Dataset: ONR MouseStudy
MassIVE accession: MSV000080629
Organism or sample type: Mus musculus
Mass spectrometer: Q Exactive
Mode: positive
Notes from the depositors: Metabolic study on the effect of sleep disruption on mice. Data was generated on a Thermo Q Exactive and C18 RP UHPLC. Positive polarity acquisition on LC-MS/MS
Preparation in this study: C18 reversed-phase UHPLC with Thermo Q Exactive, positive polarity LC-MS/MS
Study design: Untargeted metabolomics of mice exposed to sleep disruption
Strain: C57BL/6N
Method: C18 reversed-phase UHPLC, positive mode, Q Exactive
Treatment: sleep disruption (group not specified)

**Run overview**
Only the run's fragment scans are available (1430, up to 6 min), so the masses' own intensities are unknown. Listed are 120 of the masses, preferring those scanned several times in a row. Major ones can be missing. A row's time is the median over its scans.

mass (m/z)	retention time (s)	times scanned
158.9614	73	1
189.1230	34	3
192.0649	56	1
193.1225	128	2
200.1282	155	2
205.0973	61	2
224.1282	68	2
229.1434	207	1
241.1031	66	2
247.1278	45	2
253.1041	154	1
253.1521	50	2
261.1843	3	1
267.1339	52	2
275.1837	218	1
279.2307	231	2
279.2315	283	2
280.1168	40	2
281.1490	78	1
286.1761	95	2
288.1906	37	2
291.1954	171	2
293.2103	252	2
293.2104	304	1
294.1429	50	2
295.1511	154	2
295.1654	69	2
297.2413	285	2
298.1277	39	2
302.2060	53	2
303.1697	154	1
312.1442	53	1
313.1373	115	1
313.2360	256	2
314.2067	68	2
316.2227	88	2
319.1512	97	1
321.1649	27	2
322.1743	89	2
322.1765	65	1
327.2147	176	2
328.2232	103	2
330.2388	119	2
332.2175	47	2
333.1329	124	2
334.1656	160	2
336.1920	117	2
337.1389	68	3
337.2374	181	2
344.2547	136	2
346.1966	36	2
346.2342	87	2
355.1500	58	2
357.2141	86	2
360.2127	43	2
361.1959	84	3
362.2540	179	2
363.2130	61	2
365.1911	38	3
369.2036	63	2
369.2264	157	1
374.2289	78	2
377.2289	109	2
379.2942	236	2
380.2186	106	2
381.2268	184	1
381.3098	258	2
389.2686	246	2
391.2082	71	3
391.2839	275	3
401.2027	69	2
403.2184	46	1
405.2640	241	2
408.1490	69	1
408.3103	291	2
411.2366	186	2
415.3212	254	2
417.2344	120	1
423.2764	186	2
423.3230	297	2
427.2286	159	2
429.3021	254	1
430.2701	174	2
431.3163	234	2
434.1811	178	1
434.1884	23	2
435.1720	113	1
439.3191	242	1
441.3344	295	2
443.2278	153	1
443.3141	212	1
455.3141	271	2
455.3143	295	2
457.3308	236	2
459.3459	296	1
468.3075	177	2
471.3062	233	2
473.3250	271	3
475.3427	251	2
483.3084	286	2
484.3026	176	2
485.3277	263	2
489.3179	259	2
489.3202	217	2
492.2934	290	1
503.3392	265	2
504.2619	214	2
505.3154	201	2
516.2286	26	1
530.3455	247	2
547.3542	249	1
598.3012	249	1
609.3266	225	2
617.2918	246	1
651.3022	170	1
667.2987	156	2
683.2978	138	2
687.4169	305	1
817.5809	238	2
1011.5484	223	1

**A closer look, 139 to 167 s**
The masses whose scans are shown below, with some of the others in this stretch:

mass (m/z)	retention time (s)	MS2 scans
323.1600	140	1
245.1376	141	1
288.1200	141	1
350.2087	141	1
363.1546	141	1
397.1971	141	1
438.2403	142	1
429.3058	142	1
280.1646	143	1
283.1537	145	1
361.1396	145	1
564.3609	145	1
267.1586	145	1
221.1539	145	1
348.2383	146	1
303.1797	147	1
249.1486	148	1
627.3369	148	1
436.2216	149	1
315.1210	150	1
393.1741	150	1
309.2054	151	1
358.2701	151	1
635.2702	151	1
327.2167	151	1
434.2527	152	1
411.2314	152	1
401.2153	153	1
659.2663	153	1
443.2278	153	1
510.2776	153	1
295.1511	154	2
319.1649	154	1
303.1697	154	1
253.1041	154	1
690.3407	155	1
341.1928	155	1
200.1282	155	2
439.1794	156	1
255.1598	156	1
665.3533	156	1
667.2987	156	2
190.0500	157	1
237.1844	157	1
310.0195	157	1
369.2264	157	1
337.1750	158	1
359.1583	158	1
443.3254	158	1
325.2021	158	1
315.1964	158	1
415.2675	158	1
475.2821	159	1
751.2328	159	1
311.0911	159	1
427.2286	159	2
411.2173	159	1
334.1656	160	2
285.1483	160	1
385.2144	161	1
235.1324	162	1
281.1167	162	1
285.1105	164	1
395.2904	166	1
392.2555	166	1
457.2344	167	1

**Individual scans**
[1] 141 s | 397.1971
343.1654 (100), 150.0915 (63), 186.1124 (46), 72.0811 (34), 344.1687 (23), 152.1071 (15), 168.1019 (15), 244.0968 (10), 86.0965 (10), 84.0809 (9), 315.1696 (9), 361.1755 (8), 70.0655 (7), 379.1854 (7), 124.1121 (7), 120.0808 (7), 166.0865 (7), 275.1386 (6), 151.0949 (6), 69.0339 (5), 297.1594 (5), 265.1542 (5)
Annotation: Likely formula C19H28N2O7 ([M+H]+, ion C19H29N2O7+). Confidence 0.90.
Fragment ions:
  69.0339 C4H5O+
  70.0655 C4H8N+
  72.0811 C4H10N+
  84.0809 C5H10N+
  86.0965 C5H12N+
  120.0808 C8H10N+
  124.1121 C8H14N+
  150.0915 C9H12NO+
  152.1071 C9H14NO+
  166.0865 C9H12NO2+
  168.1019 C9H14NO2+
  186.1124 C9H16NO3+
  265.1542 C14H21N2O3+
  275.1386 C15H19N2O3+
  297.1594 C18H21N2O2+
  315.1696 C18H23N2O3+
  343.1654 C19H23N2O4+
  361.1755 C19H25N2O5+
  379.1854 C19H27N2O6+

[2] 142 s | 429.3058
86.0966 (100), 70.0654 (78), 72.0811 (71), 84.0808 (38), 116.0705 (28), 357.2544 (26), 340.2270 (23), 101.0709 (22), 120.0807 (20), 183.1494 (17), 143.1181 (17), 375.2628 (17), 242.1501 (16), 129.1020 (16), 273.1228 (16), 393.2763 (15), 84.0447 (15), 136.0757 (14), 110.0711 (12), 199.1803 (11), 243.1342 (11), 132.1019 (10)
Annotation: Tentative composition C21H41N4O5+. This scan alone may not settle the call. Confidence 0.66.
Fragment ions:
  70.0654 C4H8N+
  72.0811 C4H10N+
  84.0447 C4H6NO+
  84.0808 C5H10N+
  86.0966 C5H12N+
  101.0709 C4H9N2O+
  110.0711 C5H8N3+
  116.0705 C5H10NO2+
  120.0807 C8H10N+
  129.1020 C6H13N2O+
  132.1019 C6H14NO2+
  136.0757 C8H10NO+
  143.1181 C7H15N2O+
  183.1494 C10H19N2O+
  199.1803 C11H23N2O+
  242.1501 C11H20N3O3+
  243.1342 C11H19N2O4+

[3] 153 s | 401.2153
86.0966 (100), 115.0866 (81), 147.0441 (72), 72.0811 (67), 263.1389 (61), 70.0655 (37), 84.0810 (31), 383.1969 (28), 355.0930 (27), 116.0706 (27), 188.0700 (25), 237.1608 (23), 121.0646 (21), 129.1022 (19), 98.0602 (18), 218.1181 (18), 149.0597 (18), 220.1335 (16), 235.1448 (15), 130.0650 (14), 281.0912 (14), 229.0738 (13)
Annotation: Tentative composition C21H29N4O4+. This scan alone may not settle the call. Confidence 0.60.
Fragment ions:
  70.0655 C4H8N+
  72.0811 C4H10N+
  84.0810 C5H10N+
  86.0966 C5H12N+
  98.0602 C5H8NO+
  115.0866 C5H11N2O+
  116.0706 C5H10NO2+
  121.0646 C8H9O+
  129.1022 C6H13N2O+
  130.0650 C9H8N+
  147.0441 C9H7O2+
  149.0597 C9H9O2+
  188.0700 C11H10NO2+
  218.1181 C13H16NO2+
  220.1335 C13H18NO2+
  229.0738 C13H11NO3+•
  235.1448 C13H19N2O2+
  237.1608 C13H21N2O2+
  263.1389 C14H19N2O3+
Ranked candidates for C21H28N4O4 [M+H]+:
  CC(C)C(NC(=O)C1CCCN1)C(=O)NC(Cc1c[nH]c2ccccc12)C(=O)O (0.33)
  something else (0.67)

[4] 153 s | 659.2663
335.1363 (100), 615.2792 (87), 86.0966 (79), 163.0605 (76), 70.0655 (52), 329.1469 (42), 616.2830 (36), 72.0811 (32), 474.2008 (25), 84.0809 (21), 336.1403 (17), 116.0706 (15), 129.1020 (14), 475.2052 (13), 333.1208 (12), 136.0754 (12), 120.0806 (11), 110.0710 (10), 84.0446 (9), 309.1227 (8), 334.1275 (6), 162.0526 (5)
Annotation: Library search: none. No formula scored well. Neutral losses: CO2 to 615.2792. Fragments with one fitting formula: 120.0806 C8H10N+, 116.0706 C5H10NO2+, 110.0710 C5H8N3+, 86.0966 C5H12N+, 84.0809 C5H10N+, 84.0446 C4H6NO+, 72.0811 C4H10N+, 70.0655 C4H8N+. Commonly read as 86.0966 (leucine or isoleucine immonium), 84.0809 (lysine or pipecolate immonium), 70.0655 (proline immonium), though other structures fit.

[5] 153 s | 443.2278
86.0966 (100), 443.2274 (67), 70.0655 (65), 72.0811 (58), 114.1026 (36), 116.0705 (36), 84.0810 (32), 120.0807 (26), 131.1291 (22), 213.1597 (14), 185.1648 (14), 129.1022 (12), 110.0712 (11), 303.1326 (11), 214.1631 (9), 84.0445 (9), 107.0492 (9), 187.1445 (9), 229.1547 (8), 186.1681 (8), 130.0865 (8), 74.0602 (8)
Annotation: Likely formula C23H30N4O5 ([M+H]+, ion C23H31N4O5+). This scan alone may not settle the call. Confidence 0.85.
Fragment ions:
  70.0655 C4H8N+
  72.0811 C4H10N+
  74.0602 C3H8NO+
  84.0445 C4H6NO+
  84.0810 C5H10N+
  86.0966 C5H12N+
  107.0492 C7H7O+
  110.0712 C5H8N3+
  114.1026 C5H12N3+
  116.0705 C5H10NO2+
  120.0807 C8H10N+
  129.1022 C6H13N2O+
  130.0865 C6H12NO2+
  131.1291 C5H15N4+
  185.1648 C10H21N2O+
  187.1445 C9H19N2O2+
  213.1597 C11H21N2O2+
  229.1547 C11H21N2O3+
  303.1326 C16H19N2O4+
  443.2274 C23H31N4O5+ (precursor)

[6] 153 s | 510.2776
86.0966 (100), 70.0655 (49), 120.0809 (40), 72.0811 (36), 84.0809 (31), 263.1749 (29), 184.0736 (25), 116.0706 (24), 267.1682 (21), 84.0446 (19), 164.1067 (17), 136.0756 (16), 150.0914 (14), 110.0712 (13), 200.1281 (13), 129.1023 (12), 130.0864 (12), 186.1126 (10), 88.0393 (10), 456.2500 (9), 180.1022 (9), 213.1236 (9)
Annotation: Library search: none. No formula scored well. Fragments with one fitting formula: 120.0809 C8H10N+, 116.0706 C5H10NO2+, 88.0393 C3H6NO2+, 86.0966 C5H12N+, 84.0809 C5H10N+, 84.0446 C4H6NO+, 72.0811 C4H10N+, 70.0655 C4H8N+. Commonly read as 120.0809 (phenylalanine immonium), 84.0809 (lysine or pipecolate immonium), 84.0446 (glutamate or glutamine fragment), though other structures fit.

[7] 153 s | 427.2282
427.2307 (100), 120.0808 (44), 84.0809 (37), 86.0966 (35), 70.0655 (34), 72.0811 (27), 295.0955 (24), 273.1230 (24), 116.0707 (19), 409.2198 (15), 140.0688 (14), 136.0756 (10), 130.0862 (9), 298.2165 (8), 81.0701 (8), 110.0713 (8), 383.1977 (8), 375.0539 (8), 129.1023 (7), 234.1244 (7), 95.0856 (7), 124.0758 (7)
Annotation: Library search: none. No formula scored well. Neutral losses: H2O to 409.2198. Fragments with one fitting formula: 120.0808 C8H10N+, 116.0707 C5H10NO2+, 95.0856 C7H11+, 86.0966 C5H12N+, 84.0809 C5H10N+, 81.0701 C6H9+, 72.0811 C4H10N+, 70.0655 C4H8N+. Commonly read as 120.0808 (phenylalanine immonium), 86.0966 (leucine or isoleucine immonium), 84.0809 (lysine or pipecolate immonium), though other structures fit.

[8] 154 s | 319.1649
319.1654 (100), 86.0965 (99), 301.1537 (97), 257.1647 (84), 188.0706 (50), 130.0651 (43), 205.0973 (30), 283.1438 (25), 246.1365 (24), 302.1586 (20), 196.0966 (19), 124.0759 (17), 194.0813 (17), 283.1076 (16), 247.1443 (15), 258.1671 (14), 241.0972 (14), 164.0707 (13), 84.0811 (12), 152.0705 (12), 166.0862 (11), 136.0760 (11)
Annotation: Ion formula C17H23N2O4+; adduct and structure open. This scan alone may not settle the call. Confidence 0.96.
Fragment ions:
  84.0811 C5H10N+
  86.0965 C5H12N+
  124.0759 C7H10NO+
  130.0651 C9H8N+
  136.0760 C8H10NO+
  152.0705 C8H10NO2+
  164.0707 C9H10NO2+
  166.0862 C9H12NO2+
  188.0706 C11H10NO2+
  194.0813 C10H12NO3+
  196.0966 C10H14NO3+
  205.0973 C11H13N2O2+
  241.0972 C14H13N2O2+
  246.1365 C14H18N2O2+•
  247.1443 C14H19N2O2+
  257.1647 C16H21N2O+
  283.1438 C17H19N2O2+
  301.1537 C17H21N2O3+
  319.1654 C17H23N2O4+ (precursor)

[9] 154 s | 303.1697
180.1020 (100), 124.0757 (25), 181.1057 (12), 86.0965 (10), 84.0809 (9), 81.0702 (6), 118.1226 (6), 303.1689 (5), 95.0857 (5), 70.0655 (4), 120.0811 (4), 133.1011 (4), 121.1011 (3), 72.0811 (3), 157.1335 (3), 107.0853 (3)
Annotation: Tentative composition C17H23N2O3+. Confidence 0.53.
Fragment ions:
  81.0702 C6H9+
  84.0809 C5H10N+
  86.0965 C5H12N+
  95.0857 C7H11+
  118.1226 C6H16NO+
  124.0757 C7H10NO+
  180.1020 C10H14NO2+
  303.1689 C17H23N2O3+ (precursor)

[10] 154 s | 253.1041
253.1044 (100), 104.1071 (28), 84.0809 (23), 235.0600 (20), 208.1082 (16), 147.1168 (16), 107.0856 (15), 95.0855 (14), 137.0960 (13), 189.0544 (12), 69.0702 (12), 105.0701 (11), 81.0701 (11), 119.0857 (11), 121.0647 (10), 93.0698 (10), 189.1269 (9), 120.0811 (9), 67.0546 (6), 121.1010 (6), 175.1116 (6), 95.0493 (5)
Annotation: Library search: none. No formula scored well. Fragments with one fitting formula: 107.0856 C8H11+, 95.0855 C7H11+, 93.0698 C7H9+, 81.0701 C6H9+, 69.0702 C5H9+, 67.0546 C5H7+.

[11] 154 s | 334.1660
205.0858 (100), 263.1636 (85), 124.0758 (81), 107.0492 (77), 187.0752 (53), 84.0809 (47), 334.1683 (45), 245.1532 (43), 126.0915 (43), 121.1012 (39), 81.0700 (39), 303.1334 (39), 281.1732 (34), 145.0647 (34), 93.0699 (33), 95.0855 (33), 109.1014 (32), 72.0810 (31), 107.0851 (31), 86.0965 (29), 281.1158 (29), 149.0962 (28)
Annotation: Tentative composition C18H24NO5+. Another ion of the same compound would help confirm this. Confidence 0.73.
Fragment ions:
  72.0810 C4H10N+
  81.0700 C6H9+
  84.0809 C5H10N+
  86.0965 C5H12N+
  93.0699 C7H9+
  95.0855 C7H11+
  107.0492 C7H7O+
  107.0851 C8H11+
  109.1014 C8H13+
  124.0758 C7H10NO+
  126.0915 C7H12NO+
  145.0647 C10H9O+
  149.0962 C10H13O+
  187.0752 C12H11O2+
  205.0858 C12H13O3+
  245.1532 C16H21O2+
  263.1636 C16H23O3+
  281.1158 C18H17O3+
  334.1683 C18H24NO5+ (precursor)

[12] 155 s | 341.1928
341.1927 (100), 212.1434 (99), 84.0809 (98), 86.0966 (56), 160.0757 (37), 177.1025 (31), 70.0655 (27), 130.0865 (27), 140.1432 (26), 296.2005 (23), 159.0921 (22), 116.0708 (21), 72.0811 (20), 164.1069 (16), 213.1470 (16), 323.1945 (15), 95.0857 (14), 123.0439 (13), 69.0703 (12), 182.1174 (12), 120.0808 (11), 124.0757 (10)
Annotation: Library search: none. No formula scored well. Fragments with one fitting formula: 140.1432 C9H18N+, 120.0808 C8H10N+, 116.0708 C5H10NO2+, 95.0857 C7H11+, 86.0966 C5H12N+, 84.0809 C5H10N+, 72.0811 C4H10N+, 70.0655 C4H8N+, 69.0703 C5H9+. Commonly read as 86.0966 (leucine or isoleucine immonium), 84.0809 (lysine or pipecolate immonium), 70.0655 (proline immonium), though other structures fit.

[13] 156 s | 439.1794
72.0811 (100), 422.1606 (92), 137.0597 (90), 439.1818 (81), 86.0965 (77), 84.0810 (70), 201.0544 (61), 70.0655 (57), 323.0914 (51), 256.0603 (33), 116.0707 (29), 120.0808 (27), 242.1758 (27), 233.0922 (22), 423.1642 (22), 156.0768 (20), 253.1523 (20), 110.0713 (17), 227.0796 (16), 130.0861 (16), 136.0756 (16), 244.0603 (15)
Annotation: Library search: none. No formula scored well. Fragments with one fitting formula: 120.0808 C8H10N+, 116.0707 C5H10NO2+, 86.0965 C5H12N+, 84.0810 C5H10N+, 72.0811 C4H10N+, 70.0655 C4H8N+. Commonly read as 120.0808 (phenylalanine immonium), 86.0965 (leucine or isoleucine immonium), 84.0810 (lysine or pipecolate immonium), though other structures fit.

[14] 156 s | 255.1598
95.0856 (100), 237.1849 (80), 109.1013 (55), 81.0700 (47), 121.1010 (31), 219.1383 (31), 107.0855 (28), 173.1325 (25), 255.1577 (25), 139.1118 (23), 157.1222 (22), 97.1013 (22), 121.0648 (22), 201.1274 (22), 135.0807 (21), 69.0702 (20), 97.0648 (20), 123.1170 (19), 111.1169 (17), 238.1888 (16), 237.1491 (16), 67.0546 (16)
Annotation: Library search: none. No formula scored well. Neutral losses: 2 H2O to 219.1383, 3 H2O to 201.1274, C5H8O4 to 123.1170, C6H10O4 to 109.1013. Fragments with one fitting formula: 135.0807 C9H11O+, 123.1170 C9H15+, 111.1169 C8H15+, 109.1013 C8H13+, 107.0855 C8H11+, 97.1013 C7H13+, 95.0856 C7H11+, 81.0700 C6H9+, 69.0702 C5H9+, 67.0546 C5H7+.

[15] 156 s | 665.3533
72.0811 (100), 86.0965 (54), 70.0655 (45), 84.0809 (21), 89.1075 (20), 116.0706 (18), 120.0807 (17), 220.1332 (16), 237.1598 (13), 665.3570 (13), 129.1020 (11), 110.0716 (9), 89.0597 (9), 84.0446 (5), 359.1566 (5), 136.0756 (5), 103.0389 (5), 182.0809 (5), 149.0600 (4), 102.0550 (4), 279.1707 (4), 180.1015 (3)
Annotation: Tentative composition C31H49N6O10+. This spectrum alone may not be enough to confirm it. Confidence 0.58.
Fragment ions:
  70.0655 C4H8N+
  72.0811 C4H10N+
  84.0446 C4H6NO+
  84.0809 C5H10N+
  86.0965 C5H12N+
  89.0597 C4H9O2+
  89.1075 C4H13N2+
  102.0550 C4H8NO2+
  103.0389 C4H7O3+
  110.0716 C5H8N3+
  116.0706 C5H10NO2+
  120.0807 C8H10N+
  129.1020 C6H13N2O+
  136.0756 C8H10NO+
  149.0600 C9H9O2+
  182.0809 C9H12NO3+
  220.1332 C13H18NO2+
  237.1598 C13H21N2O2+
  359.1566 C14H23N4O7+
  665.3570 C31H49N6O10+ (precursor)
Ranked candidates for C31H48N6O10 [M+H]+:
  CCC(C)C(NC(=O)C(N)CCC(=O)O)C(=O)NC(CCC(=O)O)C(=O)NC(CCCCN)C(=O)NC(Cc1ccccc1)C(=O)O (in silico) (0.11)
  something else (0.89)

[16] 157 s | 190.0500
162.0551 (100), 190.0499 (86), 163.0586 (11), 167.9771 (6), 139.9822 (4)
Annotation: [M+H]+ of C10H7NO3; best candidate, uncertain: Kynurenic acid, O=C(O)c1cc(=O)c2ccccc2[nH]1. Confidence 0.54.
Fragment ions:
  162.0551 C9H8NO2+
  190.0499 C10H8NO3+ (precursor)
Ranked candidates for C10H7NO3 [M+H]+:
  Kynurenic acid, O=C(O)c1cc(=O)c2ccccc2[nH]1 (0.54)
  8-hydroxy-2-quinolinecarboxylic acid, O=C(O)c1ccc2cccc(O)c2n1 (0.05)
  something else (0.41)

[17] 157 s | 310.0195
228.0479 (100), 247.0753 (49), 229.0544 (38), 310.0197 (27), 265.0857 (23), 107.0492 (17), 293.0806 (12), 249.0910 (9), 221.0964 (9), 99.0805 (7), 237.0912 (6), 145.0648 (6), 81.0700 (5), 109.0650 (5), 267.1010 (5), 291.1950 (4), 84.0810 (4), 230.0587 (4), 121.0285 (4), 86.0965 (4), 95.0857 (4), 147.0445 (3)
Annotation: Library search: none. No formula scored well. Fragments with one fitting formula: 109.0650 C7H9O+, 81.0700 C6H9+.

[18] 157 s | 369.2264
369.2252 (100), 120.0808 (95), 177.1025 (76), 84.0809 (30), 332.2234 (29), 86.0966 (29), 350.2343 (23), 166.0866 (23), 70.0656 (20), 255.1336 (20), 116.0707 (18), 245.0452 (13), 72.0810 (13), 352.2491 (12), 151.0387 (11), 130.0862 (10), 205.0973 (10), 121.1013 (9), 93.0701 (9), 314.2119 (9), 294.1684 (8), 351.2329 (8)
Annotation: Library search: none. No formula scored well. Fragments with one fitting formula: 120.0808 C8H10N+, 116.0707 C5H10NO2+, 93.0701 C7H9+, 86.0966 C5H12N+, 84.0809 C5H10N+, 72.0810 C4H10N+, 70.0656 C4H8N+. Commonly read as 120.0808 (phenylalanine immonium), 86.0966 (leucine or isoleucine immonium), 84.0809 (lysine or pipecolate immonium), though other structures fit.

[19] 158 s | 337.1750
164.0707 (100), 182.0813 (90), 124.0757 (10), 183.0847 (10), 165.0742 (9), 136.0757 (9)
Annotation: Likely formula C17H24N2O5 ([M+H]+, ion C17H25N2O5+). This scan alone may not settle the call. Confidence 0.77.
Fragment ions:
  124.0757 C7H10NO+
  136.0757 C8H10NO+
  164.0707 C9H10NO2+
  182.0813 C9H12NO3+

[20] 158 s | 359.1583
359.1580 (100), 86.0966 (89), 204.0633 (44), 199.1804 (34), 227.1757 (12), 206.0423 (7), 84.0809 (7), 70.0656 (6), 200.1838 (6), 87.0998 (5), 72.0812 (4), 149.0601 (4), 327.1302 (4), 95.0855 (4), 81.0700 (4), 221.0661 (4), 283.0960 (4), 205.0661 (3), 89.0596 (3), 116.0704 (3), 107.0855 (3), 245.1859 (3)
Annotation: Comes out with scan 19, and together they fit one molecule, C17H24N2O5, as [M+H]+ there and [M+Na]+ here. That would make the ion C17H24N2NaO5+.
Fragment ions:
  70.0656 C4H8N+
  72.0812 C4H10N+
  81.0700 C6H9+
  84.0809 C5H10N+
  86.0966 C5H12N+
  95.0855 C7H11+
  149.0601 C9H9O2+
  204.0633 C9H11NNaO3+
  206.0423 C8H9NNaO4+
  327.1302 C16H20N2NaO4+
  359.1580 C17H24N2NaO5+ (precursor)

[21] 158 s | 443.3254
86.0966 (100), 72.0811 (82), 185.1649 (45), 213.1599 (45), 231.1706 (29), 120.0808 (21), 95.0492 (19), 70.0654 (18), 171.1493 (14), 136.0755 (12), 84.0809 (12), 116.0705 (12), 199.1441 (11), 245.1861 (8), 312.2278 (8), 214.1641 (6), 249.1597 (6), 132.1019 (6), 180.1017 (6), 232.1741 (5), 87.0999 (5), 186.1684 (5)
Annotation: Likely formula C22H42N4O5 ([M+H]+, ion C22H43N4O5+). Confidence 0.98.
Fragment ions:
  70.0654 C4H8N+
  72.0811 C4H10N+
  84.0809 C5H10N+
  86.0966 C5H12N+
  95.0492 C6H7O+
  116.0705 C5H10NO2+
  120.0808 C8H10N+
  132.1019 C6H14NO2+
  136.0755 C8H10NO+
  171.1493 C9H19N2O+
  180.1017 C10H14NO2+
  185.1649 C10H21N2O+
  199.1441 C10H19N2O2+
  213.1599 C11H21N2O2+
  231.1706 C11H23N2O3+
  245.1861 C12H25N2O3+
  312.2278 C16H30N3O3+

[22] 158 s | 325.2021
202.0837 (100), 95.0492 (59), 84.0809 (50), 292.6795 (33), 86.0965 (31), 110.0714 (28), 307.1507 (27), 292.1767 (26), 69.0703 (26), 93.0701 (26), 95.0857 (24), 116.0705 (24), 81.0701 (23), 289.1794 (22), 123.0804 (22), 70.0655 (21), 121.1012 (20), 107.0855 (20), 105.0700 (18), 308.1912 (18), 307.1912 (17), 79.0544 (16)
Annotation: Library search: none. Ranked ion formulas (unconfirmed): C19H25N4O+ 0.80. Top candidate: [M+H]+ of C19H24N4O. Under C19H25N4O+: peaks explained: 307.1912 C19H23N4+, 123.0804 C8H11O+, 110.0714 C5H8N3+, 107.0855 C8H11+, 105.0700 C8H9+, 95.0857 C7H11+, 95.0492 C6H7O+, 93.0701 C7H9+, 86.0965 C5H12N+, 84.0809 C5H10N+, 81.0701 C6H9+, 79.0544 C6H7+, 70.0655 C4H8N+, 69.0703 C5H9+. Neutral losses: H2O to 307.1912.

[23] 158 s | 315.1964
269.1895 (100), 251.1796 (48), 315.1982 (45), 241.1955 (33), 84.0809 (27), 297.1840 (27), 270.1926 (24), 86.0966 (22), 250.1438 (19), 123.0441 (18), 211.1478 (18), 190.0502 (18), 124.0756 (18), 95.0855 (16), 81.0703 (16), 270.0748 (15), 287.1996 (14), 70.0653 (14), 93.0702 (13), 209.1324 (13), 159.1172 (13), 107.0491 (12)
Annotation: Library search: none. No formula scored well. Neutral losses: CH2O2 + H2O to 251.1796, C2H2O3 to 241.1955. Fragments with one fitting formula: 159.1172 C12H15+, 95.0855 C7H11+, 93.0702 C7H9+, 86.0966 C5H12N+, 84.0809 C5H10N+, 81.0703 C6H9+, 70.0653 C4H8N+. Commonly read as 86.0966 (leucine or isoleucine immonium), 84.0809 (lysine or pipecolate immonium), though other structures fit.

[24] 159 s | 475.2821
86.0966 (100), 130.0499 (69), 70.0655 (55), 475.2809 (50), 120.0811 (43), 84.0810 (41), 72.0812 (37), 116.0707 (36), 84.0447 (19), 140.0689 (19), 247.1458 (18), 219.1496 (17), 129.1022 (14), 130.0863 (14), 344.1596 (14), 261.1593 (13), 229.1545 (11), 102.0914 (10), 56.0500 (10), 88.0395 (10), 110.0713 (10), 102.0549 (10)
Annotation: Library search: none. No formula scored well. Fragments with one fitting formula: 130.0499 C5H8NO3+, 120.0811 C8H10N+, 116.0707 C5H10NO2+, 102.0549 C4H8NO2+, 88.0395 C3H6NO2+, 86.0966 C5H12N+, 84.0810 C5H10N+, 84.0447 C4H6NO+, 72.0812 C4H10N+, 70.0655 C4H8N+, 56.0500 C3H6N+. Commonly read as 120.0811 (phenylalanine immonium), 86.0966 (leucine or isoleucine immonium), 84.0810 (lysine or pipecolate immonium), though other structures fit.

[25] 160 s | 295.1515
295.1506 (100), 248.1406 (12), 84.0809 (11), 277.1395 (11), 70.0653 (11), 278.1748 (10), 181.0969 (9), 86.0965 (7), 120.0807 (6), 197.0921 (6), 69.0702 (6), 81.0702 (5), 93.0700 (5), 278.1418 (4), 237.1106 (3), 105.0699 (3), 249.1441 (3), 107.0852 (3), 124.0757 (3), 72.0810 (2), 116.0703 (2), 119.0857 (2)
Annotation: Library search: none. No formula scored well. Fragments with one fitting formula: 120.0807 C8H10N+, 119.0857 C9H11+, 116.0703 C5H10NO2+, 107.0852 C8H11+, 105.0699 C8H9+, 93.0700 C7H9+, 86.0965 C5H12N+, 84.0809 C5H10N+, 81.0702 C6H9+, 72.0810 C4H10N+, 70.0653 C4H8N+, 69.0702 C5H9+. Commonly read as 120.0807 (phenylalanine immonium), 86.0965 (leucine or isoleucine immonium), 84.0809 (lysine or pipecolate immonium), though other structures fit.

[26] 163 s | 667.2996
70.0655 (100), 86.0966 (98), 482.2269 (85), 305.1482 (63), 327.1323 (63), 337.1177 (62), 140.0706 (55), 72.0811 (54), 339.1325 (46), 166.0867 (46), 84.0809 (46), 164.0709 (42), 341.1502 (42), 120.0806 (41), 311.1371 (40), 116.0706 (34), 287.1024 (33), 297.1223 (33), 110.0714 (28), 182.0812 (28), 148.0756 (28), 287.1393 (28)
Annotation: Tentative composition C34H43N4O10+. This scan alone may not settle the call. Confidence 0.73.
Fragment ions:
  70.0655 C4H8N+
  72.0811 C4H10N+
  84.0809 C5H10N+
  86.0966 C5H12N+
  110.0714 C5H8N3+
  116.0706 C5H10NO2+
  120.0806 C8H10N+
  140.0706 C7H10NO2+
  148.0756 C9H10NO+
  164.0709 C9H10NO2+
  166.0867 C9H12NO2+
  182.0812 C9H12NO3+
  287.1024 C15H15N2O4+
  287.1393 C16H19N2O3+
  297.1223 C17H17N2O3+
  305.1482 C16H21N2O4+
  327.1323 C18H19N2O4+
  337.1177 C19H17N2O4+
  339.1325 C19H19N2O4+
  341.1502 C19H21N2O4+
  482.2269 C26H32N3O6+
Ranked candidates for C34H42N4O10 [M+H]+:
  Cc1c(C=O)[nH]c(Cc2[nH]c3c(c2C)C(=O)C(C(=O)O)C3c2[nH]c(CC3NC(=O)C(C(O)CO)C3C)c(C)c2CCC(=O)O)c1CCO (in silico) (0.07)
  COC(=O)C1C(=O)C2=C(C)C(CC3NC(=O)C(C)=C3CCO)=NC2C1c1[nH]c(CC2NC(=O)C(C(O)CO)=C2C)c(C)c1CCC(=O)O (0.03)
  something else (0.90)

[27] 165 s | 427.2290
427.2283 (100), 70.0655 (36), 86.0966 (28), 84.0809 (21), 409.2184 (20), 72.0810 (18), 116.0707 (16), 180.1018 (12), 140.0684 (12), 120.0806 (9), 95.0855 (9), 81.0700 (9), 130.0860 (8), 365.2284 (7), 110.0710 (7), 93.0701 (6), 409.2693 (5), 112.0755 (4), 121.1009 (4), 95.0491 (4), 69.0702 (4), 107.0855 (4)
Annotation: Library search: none. No formula scored well. Neutral losses: H2O to 409.2184. Fragments with one fitting formula: 120.0806 C8H10N+, 116.0707 C5H10NO2+, 107.0855 C8H11+, 95.0855 C7H11+, 93.0701 C7H9+, 86.0966 C5H12N+, 84.0809 C5H10N+, 81.0700 C6H9+, 72.0810 C4H10N+, 70.0655 C4H8N+, 69.0702 C5H9+. Commonly read as 120.0806 (phenylalanine immonium), 86.0966 (leucine or isoleucine immonium), 84.0809 (lysine or pipecolate immonium), though other structures fit.

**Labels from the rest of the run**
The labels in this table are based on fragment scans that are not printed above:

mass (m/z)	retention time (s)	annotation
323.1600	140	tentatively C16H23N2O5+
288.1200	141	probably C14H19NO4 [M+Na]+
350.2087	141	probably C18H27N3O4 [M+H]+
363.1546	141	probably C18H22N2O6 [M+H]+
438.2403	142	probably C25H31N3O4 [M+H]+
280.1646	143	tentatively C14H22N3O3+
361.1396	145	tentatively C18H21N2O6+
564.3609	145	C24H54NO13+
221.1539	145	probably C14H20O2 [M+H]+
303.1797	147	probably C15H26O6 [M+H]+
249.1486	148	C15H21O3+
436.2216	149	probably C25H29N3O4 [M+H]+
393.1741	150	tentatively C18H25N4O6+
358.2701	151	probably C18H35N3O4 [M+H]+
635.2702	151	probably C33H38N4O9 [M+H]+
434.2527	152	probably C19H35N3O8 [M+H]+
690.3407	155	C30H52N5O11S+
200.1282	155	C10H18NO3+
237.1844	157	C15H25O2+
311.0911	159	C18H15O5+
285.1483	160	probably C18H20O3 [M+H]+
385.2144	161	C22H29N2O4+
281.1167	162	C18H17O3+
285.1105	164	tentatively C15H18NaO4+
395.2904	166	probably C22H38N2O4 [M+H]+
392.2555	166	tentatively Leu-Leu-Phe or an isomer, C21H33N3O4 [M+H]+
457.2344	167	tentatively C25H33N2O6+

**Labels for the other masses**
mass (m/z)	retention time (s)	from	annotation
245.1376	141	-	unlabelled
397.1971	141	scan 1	probably C19H28N2O7 [M+H]+
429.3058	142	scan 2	tentatively C21H41N4O5+
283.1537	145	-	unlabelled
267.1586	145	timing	probably [M+H-2H2O]+ of the molecule that gives 303.1797 (C15H26O6)
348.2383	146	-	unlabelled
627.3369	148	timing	probably [2M+Na]+ of the molecule that gives 303.1797 (C15H26O6)
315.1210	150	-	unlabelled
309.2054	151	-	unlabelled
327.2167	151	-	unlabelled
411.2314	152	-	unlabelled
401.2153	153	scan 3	tentatively C21H29N4O4+
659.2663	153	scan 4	unlabelled
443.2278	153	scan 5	probably C23H30N4O5 [M+H]+
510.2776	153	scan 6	unlabelled
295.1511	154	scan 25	unlabelled
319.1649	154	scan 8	probably C17H23N2O4+
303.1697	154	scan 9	tentatively C17H23N2O3+
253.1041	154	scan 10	unlabelled
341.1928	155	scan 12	unlabelled
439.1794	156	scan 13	unlabelled
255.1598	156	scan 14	unlabelled
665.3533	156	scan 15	tentatively C31H49N6O10+
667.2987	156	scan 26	tentatively C34H43N4O10+
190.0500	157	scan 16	tentatively Kynurenic acid, C10H7NO3 [M+H]+
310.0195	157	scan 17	unlabelled
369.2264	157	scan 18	unlabelled
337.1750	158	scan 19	probably C17H24N2O5 [M+H]+
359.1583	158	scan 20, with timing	probably [M+Na]+ of the molecule that gives 337.1750 (C17H24N2O5)
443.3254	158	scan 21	probably C22H42N4O5 [M+H]+
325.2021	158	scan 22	unlabelled
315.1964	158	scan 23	unlabelled
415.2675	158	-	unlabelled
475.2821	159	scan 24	unlabelled
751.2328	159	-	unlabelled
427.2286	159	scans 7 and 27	unlabelled
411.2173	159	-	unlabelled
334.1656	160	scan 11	tentatively C18H24NO5+
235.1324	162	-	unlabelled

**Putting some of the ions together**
- At 147 s, 3 masses probably come from one molecule, C15H26O6: 303.1797 [M+H]+, 267.1586 [M+H-2H2O]+ and 627.3369 [2M+Na]+.
- At 158 s, 2 masses probably come from one molecule, C17H24N2O5: 337.1750 [M+H]+ and 359.1583 [M+Na]+.